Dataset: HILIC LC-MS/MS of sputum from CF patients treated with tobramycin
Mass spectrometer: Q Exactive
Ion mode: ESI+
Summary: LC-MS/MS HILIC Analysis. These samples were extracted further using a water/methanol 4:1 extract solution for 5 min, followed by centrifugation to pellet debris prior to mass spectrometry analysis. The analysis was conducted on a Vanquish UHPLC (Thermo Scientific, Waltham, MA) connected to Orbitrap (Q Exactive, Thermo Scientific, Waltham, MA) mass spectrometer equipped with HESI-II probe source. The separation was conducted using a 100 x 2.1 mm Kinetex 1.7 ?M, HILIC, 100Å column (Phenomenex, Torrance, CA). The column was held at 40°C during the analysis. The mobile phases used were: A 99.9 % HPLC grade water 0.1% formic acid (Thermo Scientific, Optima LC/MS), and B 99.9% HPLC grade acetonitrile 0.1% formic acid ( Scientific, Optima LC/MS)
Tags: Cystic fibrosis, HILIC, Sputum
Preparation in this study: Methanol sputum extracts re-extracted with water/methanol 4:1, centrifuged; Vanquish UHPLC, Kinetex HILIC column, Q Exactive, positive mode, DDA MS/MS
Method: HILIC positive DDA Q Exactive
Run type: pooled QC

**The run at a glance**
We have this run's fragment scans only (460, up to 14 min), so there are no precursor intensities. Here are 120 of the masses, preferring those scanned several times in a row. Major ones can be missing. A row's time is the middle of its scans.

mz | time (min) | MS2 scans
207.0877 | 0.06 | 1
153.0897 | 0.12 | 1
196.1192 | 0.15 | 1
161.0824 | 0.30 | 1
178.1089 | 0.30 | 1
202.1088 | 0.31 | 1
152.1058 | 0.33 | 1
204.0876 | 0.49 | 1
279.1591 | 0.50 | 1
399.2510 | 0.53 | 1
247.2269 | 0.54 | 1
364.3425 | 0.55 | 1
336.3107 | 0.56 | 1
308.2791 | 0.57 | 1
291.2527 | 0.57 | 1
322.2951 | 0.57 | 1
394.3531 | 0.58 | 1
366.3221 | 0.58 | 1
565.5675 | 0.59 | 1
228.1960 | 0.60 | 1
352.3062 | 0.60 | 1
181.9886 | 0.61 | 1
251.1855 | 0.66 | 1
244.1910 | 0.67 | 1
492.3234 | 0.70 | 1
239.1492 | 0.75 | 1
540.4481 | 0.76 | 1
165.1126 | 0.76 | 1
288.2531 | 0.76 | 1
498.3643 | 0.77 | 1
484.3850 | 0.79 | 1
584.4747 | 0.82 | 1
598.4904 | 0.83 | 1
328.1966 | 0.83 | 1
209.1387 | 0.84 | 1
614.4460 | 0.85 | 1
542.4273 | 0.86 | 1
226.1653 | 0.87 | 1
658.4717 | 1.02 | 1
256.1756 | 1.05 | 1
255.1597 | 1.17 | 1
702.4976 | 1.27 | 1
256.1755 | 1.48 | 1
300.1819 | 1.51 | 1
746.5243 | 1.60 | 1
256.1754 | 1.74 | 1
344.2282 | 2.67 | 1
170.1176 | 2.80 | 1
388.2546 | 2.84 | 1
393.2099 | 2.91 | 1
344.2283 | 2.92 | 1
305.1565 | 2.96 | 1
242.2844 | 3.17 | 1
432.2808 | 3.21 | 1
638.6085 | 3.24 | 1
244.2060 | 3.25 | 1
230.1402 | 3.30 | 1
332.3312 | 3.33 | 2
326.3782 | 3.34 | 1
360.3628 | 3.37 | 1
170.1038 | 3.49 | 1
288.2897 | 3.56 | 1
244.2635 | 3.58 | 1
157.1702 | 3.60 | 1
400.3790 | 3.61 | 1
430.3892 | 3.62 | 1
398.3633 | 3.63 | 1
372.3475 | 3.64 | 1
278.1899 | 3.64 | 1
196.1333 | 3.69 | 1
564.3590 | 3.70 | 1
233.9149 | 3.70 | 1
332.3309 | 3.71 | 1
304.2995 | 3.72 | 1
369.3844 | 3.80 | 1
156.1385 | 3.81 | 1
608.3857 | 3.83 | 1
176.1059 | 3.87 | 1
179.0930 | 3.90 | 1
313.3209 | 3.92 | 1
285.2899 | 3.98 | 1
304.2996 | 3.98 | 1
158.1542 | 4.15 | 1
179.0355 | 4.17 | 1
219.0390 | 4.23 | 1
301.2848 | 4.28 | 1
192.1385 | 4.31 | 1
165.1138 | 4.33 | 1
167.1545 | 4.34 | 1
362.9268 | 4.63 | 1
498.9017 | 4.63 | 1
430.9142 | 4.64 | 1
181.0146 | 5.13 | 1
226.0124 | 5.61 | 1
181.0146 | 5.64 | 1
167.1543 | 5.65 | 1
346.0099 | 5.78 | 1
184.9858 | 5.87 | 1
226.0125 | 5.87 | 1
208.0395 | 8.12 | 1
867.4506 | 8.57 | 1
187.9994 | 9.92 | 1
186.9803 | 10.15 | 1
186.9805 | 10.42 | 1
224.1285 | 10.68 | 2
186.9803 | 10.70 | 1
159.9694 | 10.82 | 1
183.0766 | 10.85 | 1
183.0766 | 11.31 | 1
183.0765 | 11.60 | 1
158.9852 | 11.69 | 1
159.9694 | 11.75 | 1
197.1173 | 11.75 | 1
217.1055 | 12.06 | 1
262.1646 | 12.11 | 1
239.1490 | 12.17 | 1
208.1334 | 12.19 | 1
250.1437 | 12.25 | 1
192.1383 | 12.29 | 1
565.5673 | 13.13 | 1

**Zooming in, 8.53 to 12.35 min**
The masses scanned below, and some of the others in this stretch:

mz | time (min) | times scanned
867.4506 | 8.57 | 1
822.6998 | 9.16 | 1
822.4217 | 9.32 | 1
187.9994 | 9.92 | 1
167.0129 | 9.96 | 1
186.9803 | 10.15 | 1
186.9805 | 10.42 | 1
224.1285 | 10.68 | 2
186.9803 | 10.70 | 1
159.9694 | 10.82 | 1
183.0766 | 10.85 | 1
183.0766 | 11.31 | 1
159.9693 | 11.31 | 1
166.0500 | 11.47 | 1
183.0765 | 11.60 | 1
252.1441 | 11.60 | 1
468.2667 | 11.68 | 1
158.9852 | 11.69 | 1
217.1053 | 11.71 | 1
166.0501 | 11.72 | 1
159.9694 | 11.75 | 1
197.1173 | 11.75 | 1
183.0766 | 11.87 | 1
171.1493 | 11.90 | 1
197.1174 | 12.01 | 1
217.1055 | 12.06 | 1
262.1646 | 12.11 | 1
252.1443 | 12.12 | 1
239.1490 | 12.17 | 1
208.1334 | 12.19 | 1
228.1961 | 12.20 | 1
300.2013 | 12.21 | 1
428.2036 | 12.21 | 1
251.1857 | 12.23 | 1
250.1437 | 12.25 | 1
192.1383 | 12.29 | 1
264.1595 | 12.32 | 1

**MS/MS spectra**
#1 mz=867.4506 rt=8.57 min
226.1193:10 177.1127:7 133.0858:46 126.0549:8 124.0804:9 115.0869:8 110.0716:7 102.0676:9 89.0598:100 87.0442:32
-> Fragments with one fitting formula: 133.0858 C6H13O3+, 126.0549 C6H8NO2+, 115.0869 C5H11N2O+, 110.0716 C5H8N3+, 89.0598 C4H9O2+, 87.0442 C4H7O2+.

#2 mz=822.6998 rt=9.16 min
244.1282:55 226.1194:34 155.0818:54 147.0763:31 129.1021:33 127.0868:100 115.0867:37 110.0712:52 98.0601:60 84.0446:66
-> Fragments with one fitting formula: 155.0818 C7H11N2O2+, 147.0763 C5H11N2O3+, 129.1021 C6H13N2O+, 127.0868 C6H11N2O+, 115.0867 C5H11N2O+, 110.0712 C5H8N3+, 98.0601 C5H8NO+, 84.0446 C4H6NO+.

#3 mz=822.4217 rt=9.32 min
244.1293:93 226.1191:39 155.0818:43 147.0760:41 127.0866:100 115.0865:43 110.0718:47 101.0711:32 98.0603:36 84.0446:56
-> Fragments with one fitting formula: 155.0818 C7H11N2O2+, 147.0760 C5H11N2O3+, 127.0866 C6H11N2O+, 115.0865 C5H11N2O+, 101.0711 C4H9N2O+, 98.0603 C5H8NO+, 84.0446 C4H6NO+.

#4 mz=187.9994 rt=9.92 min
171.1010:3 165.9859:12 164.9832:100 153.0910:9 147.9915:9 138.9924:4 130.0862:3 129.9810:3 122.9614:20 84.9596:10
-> Reads as inorganic or metal-containing ion. Confidence 0.80.

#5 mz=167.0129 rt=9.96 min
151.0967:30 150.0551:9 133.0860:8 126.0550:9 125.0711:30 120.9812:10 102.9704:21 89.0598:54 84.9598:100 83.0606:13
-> Reads as inorganic or metal-containing ion. A better scan would help confirm this. Confidence 0.78.

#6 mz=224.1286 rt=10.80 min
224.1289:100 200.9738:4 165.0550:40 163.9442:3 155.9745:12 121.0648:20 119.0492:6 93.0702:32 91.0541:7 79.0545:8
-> Ion formula C12H18NO3+; adduct and structure open. Confidence 1.00.
Fragment ions:
- 79.0545 C6H7+
- 91.0541 C7H7+
- 93.0702 C7H9+
- 119.0492 C8H7O+
- 121.0648 C8H9O+
- 165.0550 C9H9O3+
- 224.1289 C12H18NO3+ precursor
Ranked candidates for C12H18NO3 [M]+:
- tyrosine betaine, C[N+](C)(C)C(Cc1ccc(O)cc1)C(=O)O, p=0.10
- C[N+](C)(C)CC(OC(=O)O)c1ccccc1 (in silico), p=0.05
- not listed, p=0.85

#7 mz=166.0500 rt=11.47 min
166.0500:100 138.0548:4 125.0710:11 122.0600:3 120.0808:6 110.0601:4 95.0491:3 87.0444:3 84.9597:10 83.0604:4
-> C8H8NO3+; most likely C8H7NO3 as [M+H]+. No structure assigned.

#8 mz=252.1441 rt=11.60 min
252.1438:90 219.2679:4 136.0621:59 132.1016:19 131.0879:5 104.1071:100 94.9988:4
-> C10H22NO6+; most likely C10H22NO6 as [M]+. No structure assigned. Confidence 0.76.
Fragment ions:
- 104.1071 C5H14NO+
- 132.1016 C6H14NO2+
- 252.1438 C10H22NO6+ precursor
Ranked candidates for C10H22NO6 [M]+:
- C[N+](C)(C)CCOC(=O)C(O)C(O)C(O)CO (in silico), p=0.20
- not listed, p=0.80

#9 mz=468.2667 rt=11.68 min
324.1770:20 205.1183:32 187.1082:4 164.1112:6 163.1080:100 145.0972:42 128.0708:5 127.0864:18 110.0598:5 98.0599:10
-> [M+H]+ of C18H37N5O9, probably Tobramycin, NCC1OC(OC2C(N)CC(N)C(OC3OC(CO)C(O)C(N)C3O)C2O)C(N)CC1O. Confidence 0.89.
Fragment ions:
- 98.0599 C5H8NO+
- 110.0598 C6H8NO+
- 127.0864 C6H11N2O+
- 128.0708 C6H10NO2+
- 145.0972 C6H13N2O2+ from *C1OC(CN)C(O)CC1N
- 163.1080 C6H15N2O3+ from *OC1OC(CN)C(O)CC1N
- 187.1082 C8H15N2O3+
- 205.1183 C8H17N2O4+
- 324.1770 C12H26N3O7+ from *OC1C(N)CC(N)C(OC2OC(CO)C(O)C(N)C2O)C1O
Ranked candidates for C18H37N5O9 [M+H]+:
- Tobramycin, NCC1OC(OC2C(N)CC(N)C(OC3OC(CO)C(O)C(N)C3O)C2O)C(N)CC1O, p=0.89
- not listed, p=0.11

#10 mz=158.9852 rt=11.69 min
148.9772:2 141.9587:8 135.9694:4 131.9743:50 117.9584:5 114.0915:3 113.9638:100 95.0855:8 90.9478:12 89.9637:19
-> Reads as inorganic or metal-containing ion. Confidence 0.80.

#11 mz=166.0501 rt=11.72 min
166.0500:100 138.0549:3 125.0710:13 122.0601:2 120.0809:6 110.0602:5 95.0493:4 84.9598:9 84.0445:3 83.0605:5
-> C8H8NO3+; most likely C8H7NO3 as [M+H]+. No structure assigned.

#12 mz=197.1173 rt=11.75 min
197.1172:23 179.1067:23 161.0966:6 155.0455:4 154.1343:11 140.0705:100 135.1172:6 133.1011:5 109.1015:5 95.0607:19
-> Ion formula probably C11H17O3+. Some main peaks are unassigned, so the spectrum may be mixed.

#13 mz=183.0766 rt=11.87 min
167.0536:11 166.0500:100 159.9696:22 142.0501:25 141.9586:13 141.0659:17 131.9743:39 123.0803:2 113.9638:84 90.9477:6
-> Ion formula probably C8H11N2O3+. This ion alone may not settle the call. Some main peaks are unassigned, so the spectrum may be mixed.

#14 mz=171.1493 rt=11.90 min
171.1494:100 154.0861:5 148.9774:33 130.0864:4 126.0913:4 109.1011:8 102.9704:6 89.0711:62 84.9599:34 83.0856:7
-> C9H19N2O+; most likely C9H18N2O as [M+H]+. No structure assigned. A better scan would help confirm this. Confidence 0.87.
Fragment ions:
- 83.0856 C6H11+
- 89.0711 C3H9N2O+
- 109.1011 C8H13+
- 126.0913 C7H12NO+
- 171.1494 C9H19N2O+ precursor

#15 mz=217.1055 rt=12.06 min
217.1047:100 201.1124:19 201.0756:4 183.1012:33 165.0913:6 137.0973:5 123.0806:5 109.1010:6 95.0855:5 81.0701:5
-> Fragments with one fitting formula: 123.0806 C8H11O+, 109.1010 C8H13+, 95.0855 C7H11+, 81.0701 C6H9+.

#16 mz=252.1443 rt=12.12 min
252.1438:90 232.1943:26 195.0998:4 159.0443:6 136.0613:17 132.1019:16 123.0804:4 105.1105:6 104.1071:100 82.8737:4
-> Fragments with one fitting formula: 132.1019 C6H14NO2+, 104.1071 C5H14NO+. Ranked ion formulas (unconfirmed): C10H22NO6+ 0.26.

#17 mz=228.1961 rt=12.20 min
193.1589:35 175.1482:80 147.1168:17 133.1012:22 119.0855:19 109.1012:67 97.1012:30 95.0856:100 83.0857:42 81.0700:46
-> Ion formula C13H26NO2+; adduct and structure open. Confidence 1.00.
Fragment ions:
- 81.0700 C6H9+
- 83.0857 C6H11+
- 95.0856 C7H11+
- 97.1012 C7H13+
- 109.1012 C8H13+
- 119.0855 C9H11+
- 133.1012 C10H13+
- 147.1168 C11H15+
- 175.1482 C13H19+
- 193.1589 C13H21O+

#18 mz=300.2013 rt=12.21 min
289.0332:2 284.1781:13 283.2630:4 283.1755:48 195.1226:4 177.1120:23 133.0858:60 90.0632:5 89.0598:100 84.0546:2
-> Hexaethylene glycol, OCCOCCOCCOCCOCCOCCO or a close isomer (C12H26O7, [M+NH4]+). Confidence 0.93.
Fragment ions:
- 89.0598 C4H9O2+
- 133.0858 C6H13O3+
- 195.1226 C8H19O5+
- 283.1755 C12H27O7+
Ranked candidates for C12H26O7 [M+NH4]+:
- Hexaethylene glycol, OCCOCCOCCOCCOCCOCCO, p=0.46
- not listed, p=0.54

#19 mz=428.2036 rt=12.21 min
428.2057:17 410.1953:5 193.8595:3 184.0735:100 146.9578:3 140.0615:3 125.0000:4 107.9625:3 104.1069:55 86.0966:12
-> Lipid LPC 9:1;O2 (C17H34NO9P, [M+H]+); chains and positions are not fixed. Confidence 0.96.
Fragment ions:
- 86.0966 C5H12N+
- 104.1069 C5H14NO+
- 184.0735 C5H15NO4P+
- 410.1953 C17H33NO8P+
- 428.2057 C17H35NO9P+ precursor

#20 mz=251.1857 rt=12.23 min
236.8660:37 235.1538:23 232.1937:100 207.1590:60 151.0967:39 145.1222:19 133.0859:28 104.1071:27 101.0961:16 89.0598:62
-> C12H27O5+; most likely C12H26O5 as [M+H]+. No structure assigned. Confidence 0.95.
Fragment ions:
- 89.0598 C4H9O2+
- 101.0961 C6H13O+
- 133.0859 C6H13O3+
- 145.1222 C8H17O2+
- 151.0967 C6H15O4+
- 207.1590 C10H23O4+
- 235.1538 C11H23O5+

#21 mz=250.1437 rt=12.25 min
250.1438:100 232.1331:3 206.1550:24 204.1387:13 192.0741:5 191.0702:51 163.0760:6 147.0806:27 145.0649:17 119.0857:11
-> Ion formula C14H20NO3+; adduct and structure open. Confidence 0.99.
Fragment ions:
- 119.0857 C9H11+
- 145.0649 C10H9O+
- 147.0806 C10H11O+
- 163.0760 C10H11O2+
- 191.0702 C11H11O3+
- 204.1387 C13H18NO+
- 232.1331 C14H18NO2+
- 250.1438 C14H20NO3+ precursor

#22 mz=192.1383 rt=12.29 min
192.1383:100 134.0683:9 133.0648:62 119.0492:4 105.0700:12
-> Ion formula C12H18NO+; adduct and structure open. Confidence 1.00.
Fragment ions:
- 105.0700 C8H9+
- 119.0492 C8H7O+
- 133.0648 C9H9O+
- 192.1383 C12H18NO+ precursor
Ranked candidates for C12H18NO [M]+:
- trimethyl-[2-(4-methylphenyl)-2-oxoethyl]azanium, Cc1ccc(C(=O)C[N+](C)(C)C)cc1, p=0.28
- not listed, p=0.72

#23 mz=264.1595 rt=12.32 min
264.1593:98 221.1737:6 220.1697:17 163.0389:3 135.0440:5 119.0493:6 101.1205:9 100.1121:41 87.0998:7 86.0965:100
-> Ion formula probably C15H22NO3+. Confidence 0.60.
Fragment ions:
- 86.0965 C5H12N+
- 100.1121 C6H14N+
- 119.0493 C8H7O+
- 135.0440 C8H7O2+
- 220.1697 C14H22NO+
- 264.1593 C15H22NO3+ precursor

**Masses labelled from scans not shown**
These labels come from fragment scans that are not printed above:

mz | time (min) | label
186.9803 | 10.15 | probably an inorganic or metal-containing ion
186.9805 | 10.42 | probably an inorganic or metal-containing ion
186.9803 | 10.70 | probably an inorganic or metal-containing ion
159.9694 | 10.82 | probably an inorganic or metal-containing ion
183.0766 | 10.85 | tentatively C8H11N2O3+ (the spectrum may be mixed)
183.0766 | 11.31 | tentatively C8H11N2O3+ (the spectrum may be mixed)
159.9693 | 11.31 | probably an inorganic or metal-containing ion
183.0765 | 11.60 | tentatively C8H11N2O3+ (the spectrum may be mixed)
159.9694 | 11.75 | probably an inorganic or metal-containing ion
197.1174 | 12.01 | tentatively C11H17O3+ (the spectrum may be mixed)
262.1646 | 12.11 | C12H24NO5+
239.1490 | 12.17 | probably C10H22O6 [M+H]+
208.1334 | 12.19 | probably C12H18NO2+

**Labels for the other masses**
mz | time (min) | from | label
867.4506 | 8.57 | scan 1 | not assigned
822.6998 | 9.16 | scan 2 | not assigned
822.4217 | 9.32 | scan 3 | not assigned
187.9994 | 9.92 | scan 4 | probably an inorganic or metal-containing ion
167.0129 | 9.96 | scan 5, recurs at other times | probably an inorganic or metal-containing ion (perhaps background, or a peak's tail)
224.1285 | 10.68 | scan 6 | C12H18NO3+
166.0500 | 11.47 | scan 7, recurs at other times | probably C8H7NO3 [M+H]+ (perhaps background, or a peak's tail)
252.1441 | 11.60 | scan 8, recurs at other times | probably C10H22NO6 [M]+ (perhaps background, or a peak's tail)
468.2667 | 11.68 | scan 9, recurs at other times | likely Tobramycin, C18H37N5O9 [M+H]+ (perhaps background, or a peak's tail)
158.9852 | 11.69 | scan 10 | probably an inorganic or metal-containing ion
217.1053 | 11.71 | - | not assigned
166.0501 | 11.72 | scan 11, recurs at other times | probably C8H7NO3 [M+H]+ (perhaps background, or a peak's tail)
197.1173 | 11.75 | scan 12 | tentatively C11H17O3+ (the spectrum may be mixed)
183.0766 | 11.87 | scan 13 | tentatively C8H11N2O3+ (the spectrum may be mixed)
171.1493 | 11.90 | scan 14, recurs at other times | probably C9H18N2O [M+H]+ (perhaps background, or a peak's tail)
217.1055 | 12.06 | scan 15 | not assigned
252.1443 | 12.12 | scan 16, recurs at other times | not assigned (perhaps background, or a peak's tail)
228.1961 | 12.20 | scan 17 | C13H26NO2+
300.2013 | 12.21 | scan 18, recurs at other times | Hexaethylene glycol or an isomer, C12H26O7 [M+NH4]+, usually a lab contaminant (perhaps background, or a peak's tail)
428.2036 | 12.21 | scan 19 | LPC 9:1;O2, C17H34NO9P [M+H]+
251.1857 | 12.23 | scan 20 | probably C12H26O5 [M+H]+
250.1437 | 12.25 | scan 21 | C14H20NO3+
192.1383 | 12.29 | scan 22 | C12H18NO+
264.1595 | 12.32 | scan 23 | tentatively C15H22NO3+